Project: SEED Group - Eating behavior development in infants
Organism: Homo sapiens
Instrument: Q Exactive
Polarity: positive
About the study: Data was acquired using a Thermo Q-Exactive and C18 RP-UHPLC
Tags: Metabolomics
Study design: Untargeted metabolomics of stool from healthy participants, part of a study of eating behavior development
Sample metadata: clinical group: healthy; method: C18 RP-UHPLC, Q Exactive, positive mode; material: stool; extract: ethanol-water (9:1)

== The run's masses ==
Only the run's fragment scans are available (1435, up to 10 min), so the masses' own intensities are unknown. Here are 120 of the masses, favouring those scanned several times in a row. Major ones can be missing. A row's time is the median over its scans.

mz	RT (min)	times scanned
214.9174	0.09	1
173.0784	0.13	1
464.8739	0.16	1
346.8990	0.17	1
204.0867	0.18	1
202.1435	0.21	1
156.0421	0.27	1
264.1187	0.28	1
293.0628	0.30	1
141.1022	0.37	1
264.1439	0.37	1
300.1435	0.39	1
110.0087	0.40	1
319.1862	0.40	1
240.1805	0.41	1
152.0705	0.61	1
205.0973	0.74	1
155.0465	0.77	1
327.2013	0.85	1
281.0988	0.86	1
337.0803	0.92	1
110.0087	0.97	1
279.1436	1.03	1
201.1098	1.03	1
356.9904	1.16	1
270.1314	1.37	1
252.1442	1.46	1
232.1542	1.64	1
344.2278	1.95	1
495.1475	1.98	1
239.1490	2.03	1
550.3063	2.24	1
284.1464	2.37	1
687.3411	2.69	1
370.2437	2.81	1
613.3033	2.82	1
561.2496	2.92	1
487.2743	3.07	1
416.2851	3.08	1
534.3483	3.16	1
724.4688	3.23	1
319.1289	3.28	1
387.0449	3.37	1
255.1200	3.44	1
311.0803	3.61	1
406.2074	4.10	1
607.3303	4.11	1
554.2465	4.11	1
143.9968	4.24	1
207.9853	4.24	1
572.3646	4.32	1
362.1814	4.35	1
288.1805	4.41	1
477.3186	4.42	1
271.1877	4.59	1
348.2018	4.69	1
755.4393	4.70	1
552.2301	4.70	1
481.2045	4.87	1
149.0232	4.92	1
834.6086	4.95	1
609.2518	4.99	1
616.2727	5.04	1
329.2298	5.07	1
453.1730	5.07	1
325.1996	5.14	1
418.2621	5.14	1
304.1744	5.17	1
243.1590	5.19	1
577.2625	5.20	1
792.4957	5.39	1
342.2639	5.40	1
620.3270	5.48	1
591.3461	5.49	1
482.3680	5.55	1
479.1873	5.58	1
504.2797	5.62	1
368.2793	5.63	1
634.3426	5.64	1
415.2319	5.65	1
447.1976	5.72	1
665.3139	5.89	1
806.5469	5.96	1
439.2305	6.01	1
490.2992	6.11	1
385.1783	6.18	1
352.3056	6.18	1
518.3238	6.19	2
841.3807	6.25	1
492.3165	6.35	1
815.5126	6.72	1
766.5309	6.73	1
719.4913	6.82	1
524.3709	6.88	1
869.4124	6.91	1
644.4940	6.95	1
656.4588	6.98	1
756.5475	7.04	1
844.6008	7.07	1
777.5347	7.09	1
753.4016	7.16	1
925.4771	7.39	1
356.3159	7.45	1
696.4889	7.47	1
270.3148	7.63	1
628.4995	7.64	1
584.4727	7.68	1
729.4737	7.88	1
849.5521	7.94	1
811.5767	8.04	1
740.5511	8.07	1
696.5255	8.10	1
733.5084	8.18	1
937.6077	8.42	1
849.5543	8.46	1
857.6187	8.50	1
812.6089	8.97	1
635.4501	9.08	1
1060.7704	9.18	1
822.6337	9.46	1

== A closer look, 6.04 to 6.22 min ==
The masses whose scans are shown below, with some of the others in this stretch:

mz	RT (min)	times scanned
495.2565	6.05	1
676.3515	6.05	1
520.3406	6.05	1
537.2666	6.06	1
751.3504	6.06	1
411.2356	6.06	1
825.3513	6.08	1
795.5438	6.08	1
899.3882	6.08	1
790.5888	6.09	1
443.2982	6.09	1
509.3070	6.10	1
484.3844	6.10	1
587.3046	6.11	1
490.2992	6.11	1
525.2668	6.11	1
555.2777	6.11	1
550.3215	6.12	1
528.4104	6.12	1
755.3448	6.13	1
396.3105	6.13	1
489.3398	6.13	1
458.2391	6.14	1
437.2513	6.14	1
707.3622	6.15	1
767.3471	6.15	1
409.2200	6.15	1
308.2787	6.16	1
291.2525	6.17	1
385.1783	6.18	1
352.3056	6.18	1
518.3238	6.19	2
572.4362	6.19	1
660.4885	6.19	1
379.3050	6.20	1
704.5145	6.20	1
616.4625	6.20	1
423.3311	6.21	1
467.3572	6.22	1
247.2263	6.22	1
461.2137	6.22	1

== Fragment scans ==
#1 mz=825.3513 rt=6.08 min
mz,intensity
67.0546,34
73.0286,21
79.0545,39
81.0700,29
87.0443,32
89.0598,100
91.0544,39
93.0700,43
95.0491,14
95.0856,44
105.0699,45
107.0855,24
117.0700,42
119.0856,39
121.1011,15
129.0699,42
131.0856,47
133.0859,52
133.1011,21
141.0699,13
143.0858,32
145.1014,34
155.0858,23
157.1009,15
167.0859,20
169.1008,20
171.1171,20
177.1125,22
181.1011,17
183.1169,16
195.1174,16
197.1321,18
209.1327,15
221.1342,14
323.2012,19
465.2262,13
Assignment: Small ions: 171.1171 C13H15+, 169.1008 C13H13+, 157.1009 C12H13+, 155.0858 C12H11+, 145.1014 C11H13+, 143.0858 C11H11+, 141.0699 C11H9+, 131.0856 C10H11+, 129.0699 C10H9+, 121.1011 C9H13+, 119.0856 C9H11+, 117.0700 C9H9+, 107.0855 C8H11+, 105.0699 C8H9+, 95.0856 C7H11+, 95.0491 C6H7O+, 93.0700 C7H9+, 91.0544 C7H7+, 89.0598 C4H9O2+, 87.0443 C4H7O2+, 81.0700 C6H9+, 79.0545 C6H7+, 73.0286 C3H5O2+, 67.0546 C5H7+. No formula scored well. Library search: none.

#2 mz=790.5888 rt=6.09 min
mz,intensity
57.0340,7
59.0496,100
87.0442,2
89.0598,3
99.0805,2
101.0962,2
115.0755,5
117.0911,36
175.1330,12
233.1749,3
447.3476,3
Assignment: Likely CC(O)COC(C)COC(C)COC(C)COC(C)COC(C)COC(C)COC(C)COC(C)COC(C)COC(C)COC(C)COC(C)CO (C39H80O14, [M+NH4]+). Confidence 0.77. Likely class: Organooxygen compounds.
Possible structures for C39H80O14 [M+NH4]+ (probability):
CC(O)COC(C)COC(C)COC(C)COC(C)COC(C)COC(C)COC(C)COC(C)COC(C)COC(C)COC(C)COC(C)CO, p=0.77
none of these, p=0.23
Assigned peaks:
175.1330 C9H19O3+
117.0911 C6H13O2+
115.0755 C6H11O2+
59.0496 C3H7O+
57.0340 C3H5O+

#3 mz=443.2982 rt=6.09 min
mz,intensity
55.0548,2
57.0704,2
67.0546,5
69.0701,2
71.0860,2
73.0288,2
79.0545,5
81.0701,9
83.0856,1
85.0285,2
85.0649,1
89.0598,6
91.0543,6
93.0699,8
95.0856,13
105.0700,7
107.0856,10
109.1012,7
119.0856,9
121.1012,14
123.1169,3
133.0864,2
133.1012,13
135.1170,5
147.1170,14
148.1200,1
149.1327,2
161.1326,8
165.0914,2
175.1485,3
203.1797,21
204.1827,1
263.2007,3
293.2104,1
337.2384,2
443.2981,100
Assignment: Best ion formula, uncertain: C24H43O7+. This scan alone may not settle the call. Confidence 0.82.
Possible structures for C24H42O7 [M+H]+ (probability):
Ascorbyl stearate, CCCCCCCCCCCCCCCCCC(=O)OCC(O)C1OC(=O)C(O)=C1O, p=0.19
none of these, p=0.81
Assigned peaks:
443.2981 precursor
337.2384 C20H33O4+ loss of C4H10O3
293.2104 C18H29O3+ loss of C6H14O4
263.2007 C17H27O2+ loss of C7H16O5
203.1797 C15H23+
175.1485 C13H19+
165.0914 C10H13O2+
161.1326 C12H17+
149.1327 C11H17+
147.1170 C11H15+
135.1170 C10H15+
123.1169 C9H15+
121.1012 C9H13+
119.0856 C9H11+
109.1012 C8H13+
107.0856 C8H11+
105.0700 C8H9+
95.0856 C7H11+
93.0699 C7H9+
91.0543 C7H7+
85.0649 C5H9O+
85.0285 C4H5O2+
83.0856 C6H11+
81.0701 C6H9+
79.0545 C6H7+
73.0288 C3H5O2+
71.0860 C5H11+
69.0701 C5H9+
67.0546 C5H7+
57.0704 C4H9+
55.0548 C4H7+

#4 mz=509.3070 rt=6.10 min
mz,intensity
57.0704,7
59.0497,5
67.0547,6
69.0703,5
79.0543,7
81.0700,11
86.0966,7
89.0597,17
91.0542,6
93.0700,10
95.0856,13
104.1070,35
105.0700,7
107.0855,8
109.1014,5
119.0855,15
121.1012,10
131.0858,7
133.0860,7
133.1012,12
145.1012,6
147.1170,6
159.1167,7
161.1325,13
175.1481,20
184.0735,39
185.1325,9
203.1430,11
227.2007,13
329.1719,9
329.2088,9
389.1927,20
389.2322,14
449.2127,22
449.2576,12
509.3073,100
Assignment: Small ions: 161.1325 C12H17+, 159.1167 C12H15+, 147.1170 C11H15+, 145.1012 C11H13+, 131.0858 C10H11+, 121.1012 C9H13+, 119.0855 C9H11+, 109.1014 C8H13+, 107.0855 C8H11+, 105.0700 C8H9+, 104.1070 C5H14NO+, 95.0856 C7H11+, 93.0700 C7H9+, 91.0542 C7H7+, 89.0597 C4H9O2+, 86.0966 C5H12N+, 81.0700 C6H9+, 79.0543 C6H7+, 69.0703 C5H9+, 67.0547 C5H7+, 59.0497 C3H7O+, 57.0704 C4H9+. No formula scored well. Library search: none.

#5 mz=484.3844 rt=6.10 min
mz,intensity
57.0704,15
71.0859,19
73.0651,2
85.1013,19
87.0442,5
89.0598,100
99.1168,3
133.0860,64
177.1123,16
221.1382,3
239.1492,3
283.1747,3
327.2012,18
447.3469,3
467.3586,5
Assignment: Tentatively CCCCCCCCCCOCCOCCOCCOCCOCCOCCOCCO or a related isomer (C24H50O8, [M+NH4]+). Confidence 0.67. Likely class: Organooxygen compounds.
Assigned peaks:
467.3586 C24H51O8+ loss of NH3
327.2012 C14H31O8+ loss of C10H23N
177.1123 C8H17O4+
89.0598 C4H9O2+
87.0442 C4H7O2+
85.1013 C6H13+
71.0859 C5H11+
57.0704 C4H9+

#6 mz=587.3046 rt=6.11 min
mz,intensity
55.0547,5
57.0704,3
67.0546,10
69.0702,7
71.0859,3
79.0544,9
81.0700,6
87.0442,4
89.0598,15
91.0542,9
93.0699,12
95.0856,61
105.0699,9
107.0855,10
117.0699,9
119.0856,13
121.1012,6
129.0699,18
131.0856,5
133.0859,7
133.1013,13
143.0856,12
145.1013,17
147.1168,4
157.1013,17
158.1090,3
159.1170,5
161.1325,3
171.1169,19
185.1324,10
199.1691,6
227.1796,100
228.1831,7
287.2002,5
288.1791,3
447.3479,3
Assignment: Best ion formula, uncertain: C29H47O12+. Confidence 0.59.
Assigned peaks:
287.2002 C19H27O2+
227.1796 C17H23+
199.1691 C12H23O2+
185.1324 C14H17+
171.1169 C13H15+
159.1170 C12H15+
157.1013 C12H13+
147.1168 C11H15+
145.1013 C11H13+
143.0856 C11H11+
131.0856 C10H11+
129.0699 C10H9+
121.1012 C9H13+
119.0856 C9H11+
117.0699 C9H9+
107.0855 C8H11+
105.0699 C8H9+
95.0856 C7H11+
93.0699 C7H9+
91.0542 C7H7+
89.0598 C4H9O2+
87.0442 C4H7O2+
81.0700 C6H9+
79.0544 C6H7+
69.0702 C5H9+
67.0546 C5H7+
55.0547 C4H7+

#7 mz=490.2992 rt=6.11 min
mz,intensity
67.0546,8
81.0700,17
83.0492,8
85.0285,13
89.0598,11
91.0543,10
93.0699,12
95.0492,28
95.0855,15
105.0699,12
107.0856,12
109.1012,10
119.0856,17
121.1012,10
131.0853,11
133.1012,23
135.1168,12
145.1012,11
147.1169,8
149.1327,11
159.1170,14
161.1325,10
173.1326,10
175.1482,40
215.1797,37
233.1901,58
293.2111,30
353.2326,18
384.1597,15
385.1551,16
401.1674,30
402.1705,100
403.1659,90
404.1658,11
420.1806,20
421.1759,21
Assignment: C24H44NO9+; most likely C24H40O9 as [M+NH4]+. No structure assigned. Confidence 0.81.
Assigned peaks:
353.2326 C20H33O5+ loss of C4H11NO4
293.2111 C18H29O3+ loss of C6H15NO6
233.1901 C16H25O+
215.1797 C16H23+
175.1482 C13H19+
173.1326 C13H17+
161.1325 C12H17+
159.1170 C12H15+
149.1327 C11H17+
147.1169 C11H15+
145.1012 C11H13+
135.1168 C10H15+
131.0853 C10H11+
121.1012 C9H13+
119.0856 C9H11+
109.1012 C8H13+
107.0856 C8H11+
105.0699 C8H9+
95.0855 C7H11+
95.0492 C6H7O+
93.0699 C7H9+
91.0543 C7H7+
89.0598 C4H9O2+
85.0285 C4H5O2+
83.0492 C5H7O+
81.0700 C6H9+
67.0546 C5H7+

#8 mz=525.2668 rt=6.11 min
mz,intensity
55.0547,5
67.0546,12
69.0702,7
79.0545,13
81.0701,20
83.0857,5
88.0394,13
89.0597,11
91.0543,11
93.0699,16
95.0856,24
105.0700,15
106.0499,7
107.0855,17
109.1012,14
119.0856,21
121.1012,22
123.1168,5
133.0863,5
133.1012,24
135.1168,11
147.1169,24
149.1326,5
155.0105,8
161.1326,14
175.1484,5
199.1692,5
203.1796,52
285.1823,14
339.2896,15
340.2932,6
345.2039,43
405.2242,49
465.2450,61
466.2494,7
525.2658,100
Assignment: Mass differences fit C2H4O2 to 465.2450, C6H12O6 to 345.2039. Small ions: 161.1326 C12H17+, 149.1326 C11H17+, 147.1169 C11H15+, 135.1168 C10H15+, 123.1168 C9H15+, 121.1012 C9H13+, 119.0856 C9H11+, 109.1012 C8H13+, 107.0855 C8H11+, 106.0499 C3H8NO3+, 105.0700 C8H9+, 95.0856 C7H11+, 93.0699 C7H9+, 91.0543 C7H7+, 89.0597 C4H9O2+, 88.0394 C3H6NO2+, 83.0857 C6H11+, 81.0701 C6H9+, 79.0545 C6H7+, 69.0702 C5H9+, 67.0546 C5H7+, 55.0547 C4H7+. Formula candidates: C22H41N2O12+, score 0.09. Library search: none.

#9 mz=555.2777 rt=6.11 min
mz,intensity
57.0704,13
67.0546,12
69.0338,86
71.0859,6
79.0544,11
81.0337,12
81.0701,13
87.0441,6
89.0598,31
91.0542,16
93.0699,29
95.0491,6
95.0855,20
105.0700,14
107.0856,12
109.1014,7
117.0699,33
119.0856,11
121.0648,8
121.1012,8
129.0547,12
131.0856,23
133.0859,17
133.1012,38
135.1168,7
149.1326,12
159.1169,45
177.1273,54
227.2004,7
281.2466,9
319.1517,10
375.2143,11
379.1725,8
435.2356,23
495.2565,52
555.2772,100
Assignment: Best ion formula, uncertain: C26H44NaO11+. Another ion of the same compound would help confirm this. Confidence 0.86.
Assigned peaks:
555.2772 precursor
495.2565 C24H40NaO9+ loss of C2H4O2
435.2356 C22H36NaO7+ loss of C4H8O4
379.1725 C18H28NaO7+ loss of C8H16O4
375.2143 C20H32NaO5+ loss of C6H12O6
319.1517 C16H24NaO5+
281.2466 C18H33O2+
227.2004 C14H27O2+
177.1273 C12H17O+
159.1169 C12H15+
149.1326 C11H17+
135.1168 C10H15+
131.0856 C10H11+
129.0547 C6H9O3+
121.1012 C9H13+
121.0648 C8H9O+
119.0856 C9H11+
117.0699 C9H9+
109.1014 C8H13+
107.0856 C8H11+
105.0700 C8H9+
95.0855 C7H11+
95.0491 C6H7O+
93.0699 C7H9+
91.0542 C7H7+
89.0598 C4H9O2+
87.0441 C4H7O2+
81.0701 C6H9+
81.0337 C5H5O+
79.0544 C6H7+
71.0859 C5H11+
69.0338 C4H5O+
67.0546 C5H7+
57.0704 C4H9+

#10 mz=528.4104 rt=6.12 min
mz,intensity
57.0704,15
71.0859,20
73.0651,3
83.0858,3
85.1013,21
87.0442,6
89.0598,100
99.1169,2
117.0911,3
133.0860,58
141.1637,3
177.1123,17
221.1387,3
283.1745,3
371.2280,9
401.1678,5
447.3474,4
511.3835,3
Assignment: [M+NH4]+ of C26H54O9; probably CCCCCCCCCCOCCOCCOCCOCCOCCOCCOCCOCCO or a near isomer. Confidence 0.71. Likely class: Organooxygen compounds.
Assigned peaks:
371.2280 C16H35O9+ loss of C10H23N
177.1123 C8H17O4+
89.0598 C4H9O2+
87.0442 C4H7O2+
85.1013 C6H13+
71.0859 C5H11+
57.0704 C4H9+

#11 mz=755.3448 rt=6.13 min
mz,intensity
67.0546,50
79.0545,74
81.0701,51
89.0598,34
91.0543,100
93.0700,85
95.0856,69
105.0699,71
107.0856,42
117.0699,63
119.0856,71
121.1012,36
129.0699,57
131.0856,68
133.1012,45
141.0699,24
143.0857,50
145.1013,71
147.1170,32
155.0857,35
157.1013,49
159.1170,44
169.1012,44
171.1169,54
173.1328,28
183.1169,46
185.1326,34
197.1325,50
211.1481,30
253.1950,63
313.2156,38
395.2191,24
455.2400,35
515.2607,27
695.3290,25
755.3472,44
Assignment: Small ions: 173.1328 C13H17+, 171.1169 C13H15+, 169.1012 C13H13+, 159.1170 C12H15+, 157.1013 C12H13+, 155.0857 C12H11+, 147.1170 C11H15+, 145.1013 C11H13+, 143.0857 C11H11+, 141.0699 C11H9+, 131.0856 C10H11+, 129.0699 C10H9+, 121.1012 C9H13+, 119.0856 C9H11+, 117.0699 C9H9+, 107.0856 C8H11+, 105.0699 C8H9+, 95.0856 C7H11+, 93.0700 C7H9+, 91.0543 C7H7+, 89.0598 C4H9O2+, 81.0701 C6H9+, 79.0545 C6H7+, 67.0546 C5H7+. Formula candidates: C32H55N2O18+, score 0.43; C37H55O16+, score 0.17. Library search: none.

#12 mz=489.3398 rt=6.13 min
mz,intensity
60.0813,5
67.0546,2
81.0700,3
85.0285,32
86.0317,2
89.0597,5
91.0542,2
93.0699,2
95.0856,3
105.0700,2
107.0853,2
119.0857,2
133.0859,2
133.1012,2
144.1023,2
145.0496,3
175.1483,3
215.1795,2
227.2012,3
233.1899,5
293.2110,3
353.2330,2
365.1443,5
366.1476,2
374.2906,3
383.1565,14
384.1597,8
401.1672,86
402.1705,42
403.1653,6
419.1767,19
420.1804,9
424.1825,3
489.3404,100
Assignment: Appears at about the same time as scan 5, and together they fit one molecule, C24H50O8, as [M+NH4]+ there and [M+Na]+ here. Going by this scan only: Small ions: 89.0597 C4H9O2+, 85.0285 C4H5O2+, 60.0813 C3H10N+. No formula scored well. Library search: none.

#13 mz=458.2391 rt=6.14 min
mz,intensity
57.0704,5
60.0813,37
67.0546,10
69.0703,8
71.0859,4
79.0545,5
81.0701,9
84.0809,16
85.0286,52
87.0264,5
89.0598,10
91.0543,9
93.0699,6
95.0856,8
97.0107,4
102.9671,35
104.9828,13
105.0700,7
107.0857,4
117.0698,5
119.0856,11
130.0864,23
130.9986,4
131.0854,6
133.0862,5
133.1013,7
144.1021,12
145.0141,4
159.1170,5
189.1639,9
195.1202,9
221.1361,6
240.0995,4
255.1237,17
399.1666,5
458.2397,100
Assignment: Small ions: 159.1170 C12H15+, 144.1021 C7H14NO2+, 131.0854 C10H11+, 130.0864 C6H12NO2+, 119.0856 C9H11+, 117.0698 C9H9+, 107.0857 C8H11+, 105.0700 C8H9+, 95.0856 C7H11+, 93.0699 C7H9+, 91.0543 C7H7+, 89.0598 C4H9O2+, 85.0286 C4H5O2+, 84.0809 C5H10N+, 81.0701 C6H9+, 79.0545 C6H7+, 71.0859 C5H11+, 69.0703 C5H9+, 67.0546 C5H7+, 60.0813 C3H10N+, 57.0704 C4H9+. Formula candidates: C23H40NO4S2+, score 0.19. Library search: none.

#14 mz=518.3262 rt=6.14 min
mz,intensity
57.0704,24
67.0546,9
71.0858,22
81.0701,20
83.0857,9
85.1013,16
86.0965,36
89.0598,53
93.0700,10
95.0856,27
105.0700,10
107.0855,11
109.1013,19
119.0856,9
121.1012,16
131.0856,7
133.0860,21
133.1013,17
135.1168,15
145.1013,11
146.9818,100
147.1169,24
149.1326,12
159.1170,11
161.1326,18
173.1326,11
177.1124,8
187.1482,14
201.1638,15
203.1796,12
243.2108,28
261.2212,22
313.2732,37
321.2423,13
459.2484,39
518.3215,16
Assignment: Small ions: 173.1326 C13H17+, 161.1326 C12H17+, 159.1170 C12H15+, 149.1326 C11H17+, 147.1169 C11H15+, 145.1013 C11H13+, 135.1168 C10H15+, 131.0856 C10H11+, 121.1012 C9H13+, 119.0856 C9H11+, 109.1013 C8H13+, 107.0855 C8H11+, 105.0700 C8H9+, 95.0856 C7H11+, 93.0700 C7H9+, 89.0598 C4H9O2+, 86.0965 C5H12N+, 85.1013 C6H13+, 83.0857 C6H11+, 81.0701 C6H9+, 71.0858 C5H11+, 67.0546 C5H7+, 57.0704 C4H9+. No formula scored well. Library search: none.

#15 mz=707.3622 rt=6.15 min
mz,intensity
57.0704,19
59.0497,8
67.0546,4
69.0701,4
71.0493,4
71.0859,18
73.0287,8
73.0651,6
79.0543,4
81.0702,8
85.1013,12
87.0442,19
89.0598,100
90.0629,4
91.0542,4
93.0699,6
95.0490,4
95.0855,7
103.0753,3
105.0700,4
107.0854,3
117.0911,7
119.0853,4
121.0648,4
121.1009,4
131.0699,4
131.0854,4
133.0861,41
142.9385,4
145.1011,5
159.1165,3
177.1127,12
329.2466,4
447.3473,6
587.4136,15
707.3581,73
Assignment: Formula candidates: C37H55O13+, score 0.60. If right, neutral C37H54O13, [M+H]+. If C37H55O13+: fragments: 447.3473 C28H47O4+, 177.1127 C8H17O4+, 145.1011 C11H13+, 121.1009 C9H13+, 121.0648 C8H9O+, 117.0911 C6H13O2+, 95.0855 C7H11+, 93.0699 C7H9+, 89.0598 C4H9O2+, 87.0442 C4H7O2+, 85.1013 C6H13+, 81.0702 C6H9+, 79.0543 C6H7+, 73.0651 C4H9O+, 73.0287 C3H5O2+, 71.0859 C5H11+, 59.0497 C3H7O+, 57.0704 C4H9+. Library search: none.

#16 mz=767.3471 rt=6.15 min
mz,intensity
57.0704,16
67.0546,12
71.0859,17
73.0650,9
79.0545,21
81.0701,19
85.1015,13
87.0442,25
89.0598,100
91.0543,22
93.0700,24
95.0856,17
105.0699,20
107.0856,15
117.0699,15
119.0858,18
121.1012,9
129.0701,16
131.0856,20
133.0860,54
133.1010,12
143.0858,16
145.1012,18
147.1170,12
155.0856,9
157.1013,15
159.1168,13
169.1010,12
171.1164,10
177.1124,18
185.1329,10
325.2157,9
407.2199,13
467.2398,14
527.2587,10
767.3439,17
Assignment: Best ion formula, uncertain: C36H56NaO16+. Another ion of the same compound would help confirm this. Confidence 0.71.
Assigned peaks:
767.3439 precursor
467.2398 C26H36NaO6+
325.2157 C22H29O2+
185.1329 C14H17+
177.1124 C8H17O4+
171.1164 C13H15+
169.1010 C13H13+
159.1168 C12H15+
157.1013 C12H13+
155.0856 C12H11+
147.1170 C11H15+
145.1012 C11H13+
143.0858 C11H11+
131.0856 C10H11+
129.0701 C10H9+
121.1012 C9H13+
119.0858 C9H11+
117.0699 C9H9+
107.0856 C8H11+
105.0699 C8H9+
95.0856 C7H11+
93.0700 C7H9+
91.0543 C7H7+
89.0598 C4H9O2+
87.0442 C4H7O2+
85.1015 C6H13+
81.0701 C6H9+
79.0545 C6H7+
73.0650 C4H9O+
71.0859 C5H11+
67.0546 C5H7+
57.0704 C4H9+

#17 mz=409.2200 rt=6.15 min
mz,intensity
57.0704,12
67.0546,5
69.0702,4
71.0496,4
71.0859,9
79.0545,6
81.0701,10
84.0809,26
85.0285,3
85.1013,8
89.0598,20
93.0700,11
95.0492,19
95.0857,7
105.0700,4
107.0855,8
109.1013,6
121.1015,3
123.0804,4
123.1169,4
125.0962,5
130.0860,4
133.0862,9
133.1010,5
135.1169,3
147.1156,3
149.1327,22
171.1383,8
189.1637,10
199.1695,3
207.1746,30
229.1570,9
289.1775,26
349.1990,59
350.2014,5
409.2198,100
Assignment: Mass differences fit C2H4O2 to 349.1990, C6H12O6 to 229.1570. Small ions: 171.1383 C10H19O2+, 149.1327 C11H17+, 135.1169 C10H15+, 125.0962 C8H13O+, 123.1169 C9H15+, 123.0804 C8H11O+, 121.1015 C9H13+, 109.1013 C8H13+, 107.0855 C8H11+, 105.0700 C8H9+, 95.0857 C7H11+, 95.0492 C6H7O+, 93.0700 C7H9+, 89.0598 C4H9O2+, 85.1013 C6H13+, 85.0285 C4H5O2+, 84.0809 C5H10N+, 81.0701 C6H9+, 79.0545 C6H7+, 71.0859 C5H11+, 71.0496 C4H7O+, 69.0702 C5H9+, 67.0546 C5H7+, 57.0704 C4H9+. No formula scored well. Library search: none.

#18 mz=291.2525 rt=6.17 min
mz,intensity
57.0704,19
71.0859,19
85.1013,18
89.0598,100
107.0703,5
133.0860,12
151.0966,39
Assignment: Tentatively 2-[2-(2-decoxyethoxy)ethoxy]ethanol, CCCCCCCCCCOCCOCCOCCO or a related isomer (C16H34O4, [M+H]+). Confidence 0.53. Likely class: Organooxygen compounds.
Assigned peaks:
151.0966 C6H15O4+ loss of C10H20
107.0703 C4H11O3+ loss of C12H24O
85.1013 C6H13+
71.0859 C5H11+
57.0704 C4H9+

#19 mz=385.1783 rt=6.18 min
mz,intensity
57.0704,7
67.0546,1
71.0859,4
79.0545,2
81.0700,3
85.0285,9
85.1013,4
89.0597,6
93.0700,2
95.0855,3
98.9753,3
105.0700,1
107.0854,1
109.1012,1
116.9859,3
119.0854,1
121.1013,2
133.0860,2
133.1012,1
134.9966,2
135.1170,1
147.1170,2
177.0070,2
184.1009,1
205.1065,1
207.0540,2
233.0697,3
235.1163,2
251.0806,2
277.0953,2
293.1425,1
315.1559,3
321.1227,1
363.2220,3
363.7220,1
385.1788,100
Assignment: Best ion formula, uncertain: C21H30KO4+. This scan alone may not settle the call. Confidence 0.68.
Assigned peaks:
385.1788 precursor
147.1170 C11H15+
135.1170 C10H15+
121.1013 C9H13+
119.0854 C9H11+
109.1012 C8H13+
107.0854 C8H11+
105.0700 C8H9+
95.0855 C7H11+
93.0700 C7H9+
85.1013 C6H13+
85.0285 C4H5O2+
81.0700 C6H9+
79.0545 C6H7+
71.0859 C5H11+
67.0546 C5H7+
57.0704 C4H9+

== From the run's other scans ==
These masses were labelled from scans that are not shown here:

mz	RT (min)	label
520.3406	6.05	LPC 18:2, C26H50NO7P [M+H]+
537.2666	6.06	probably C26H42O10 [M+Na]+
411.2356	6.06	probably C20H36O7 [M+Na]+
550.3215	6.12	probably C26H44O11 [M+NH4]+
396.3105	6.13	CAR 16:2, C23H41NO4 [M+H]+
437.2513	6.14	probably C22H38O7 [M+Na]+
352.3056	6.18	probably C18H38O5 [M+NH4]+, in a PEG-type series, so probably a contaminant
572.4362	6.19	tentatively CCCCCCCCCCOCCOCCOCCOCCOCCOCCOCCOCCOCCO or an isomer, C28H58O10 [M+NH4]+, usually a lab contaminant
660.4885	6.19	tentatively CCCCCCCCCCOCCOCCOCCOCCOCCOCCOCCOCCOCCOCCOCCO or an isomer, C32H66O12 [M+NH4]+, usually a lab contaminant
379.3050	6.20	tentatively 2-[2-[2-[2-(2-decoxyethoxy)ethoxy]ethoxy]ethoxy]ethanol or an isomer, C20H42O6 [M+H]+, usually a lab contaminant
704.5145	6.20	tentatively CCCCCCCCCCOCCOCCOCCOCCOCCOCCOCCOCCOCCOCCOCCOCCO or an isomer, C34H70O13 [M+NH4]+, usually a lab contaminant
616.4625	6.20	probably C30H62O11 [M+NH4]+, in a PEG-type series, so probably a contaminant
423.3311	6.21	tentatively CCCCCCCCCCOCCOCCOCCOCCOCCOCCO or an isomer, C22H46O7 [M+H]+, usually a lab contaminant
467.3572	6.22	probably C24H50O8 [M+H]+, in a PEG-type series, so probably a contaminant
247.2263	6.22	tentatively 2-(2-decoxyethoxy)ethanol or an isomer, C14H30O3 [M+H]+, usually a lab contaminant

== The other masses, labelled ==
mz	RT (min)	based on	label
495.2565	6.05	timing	probably [M+Na]+ of the molecule that gives 490.2992 (C24H40O9)
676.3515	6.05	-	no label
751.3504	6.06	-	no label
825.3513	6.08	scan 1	no label
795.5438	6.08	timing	probably [M+Na]+ of the molecule that gives 790.5888 (C39H80O14), usually a lab contaminant
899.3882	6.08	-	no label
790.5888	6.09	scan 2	likely CC(O)COC(C)COC(C)COC(C)COC(C)COC(C)COC(C)COC(C)COC(C)COC(C)COC(C)COC(C)COC(C)CO, C39H80O14 [M+NH4]+, usually a lab contaminant
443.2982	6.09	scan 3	tentatively C24H43O7+
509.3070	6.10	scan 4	no label
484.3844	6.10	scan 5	tentatively CCCCCCCCCCOCCOCCOCCOCCOCCOCCOCCO or an isomer, C24H50O8 [M+NH4]+, usually a lab contaminant
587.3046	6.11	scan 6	tentatively C29H47O12+
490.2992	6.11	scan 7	probably C24H40O9 [M+NH4]+
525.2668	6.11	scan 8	no label
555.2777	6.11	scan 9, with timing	probably [M+Na]+ of the molecule that gives 550.3215 (C26H44O11)
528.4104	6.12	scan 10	likely CCCCCCCCCCOCCOCCOCCOCCOCCOCCOCCOCCO or an isomer, C26H54O9 [M+NH4]+, usually a lab contaminant
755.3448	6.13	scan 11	no label
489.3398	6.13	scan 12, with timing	probably [M+Na]+ of the molecule that gives 484.3844 (tentatively CCCCCCCCCCOCCOCCOCCOCCOCCOCCOCCO or an isomer), usually a lab contaminant
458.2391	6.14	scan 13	no label
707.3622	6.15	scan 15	no label
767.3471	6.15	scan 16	tentatively C36H56NaO16+
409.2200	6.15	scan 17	no label
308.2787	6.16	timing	probably [M+NH4]+ of the molecule that gives 291.2525 (tentatively 2-[2-(2-decoxyethoxy)ethoxy]ethanol or an isomer), usually a lab contaminant
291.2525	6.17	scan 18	tentatively 2-[2-(2-decoxyethoxy)ethoxy]ethanol or an isomer, C16H34O4 [M+H]+, usually a lab contaminant
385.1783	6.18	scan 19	tentatively C21H30KO4+
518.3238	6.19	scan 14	no label
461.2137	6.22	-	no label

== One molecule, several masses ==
- At 6.09 min, 2 masses probably come from one molecule, likely CC(O)COC(C)COC(C)COC(C)COC(C)COC(C)COC(C)COC(C)COC(C)COC(C)COC(C)COC(C)COC(C)CO (C39H80O14), usually a lab contaminant: 790.5888 [M+NH4]+ and 795.5438 [M+Na]+.
- At 6.10 min, 2 masses probably come from one molecule, tentatively CCCCCCCCCCOCCOCCOCCOCCOCCOCCOCCO or an isomer (C24H50O8), usually a lab contaminant: 484.3844 [M+NH4]+ and 489.3398 [M+Na]+.
- At 6.11 min, 2 masses probably come from one molecule, C24H40O9: 490.2992 [M+NH4]+ and 495.2565 [M+Na]+.
- At 6.12 min, 2 masses probably come from one molecule, C26H44O11: 550.3215 [M+NH4]+ and 555.2777 [M+Na]+.
- At 6.17 min, 2 masses probably come from one molecule, tentatively 2-[2-(2-decoxyethoxy)ethoxy]ethanol or an isomer (C16H34O4), usually a lab contaminant: 291.2525 [M+H]+ and 308.2787 [M+NH4]+.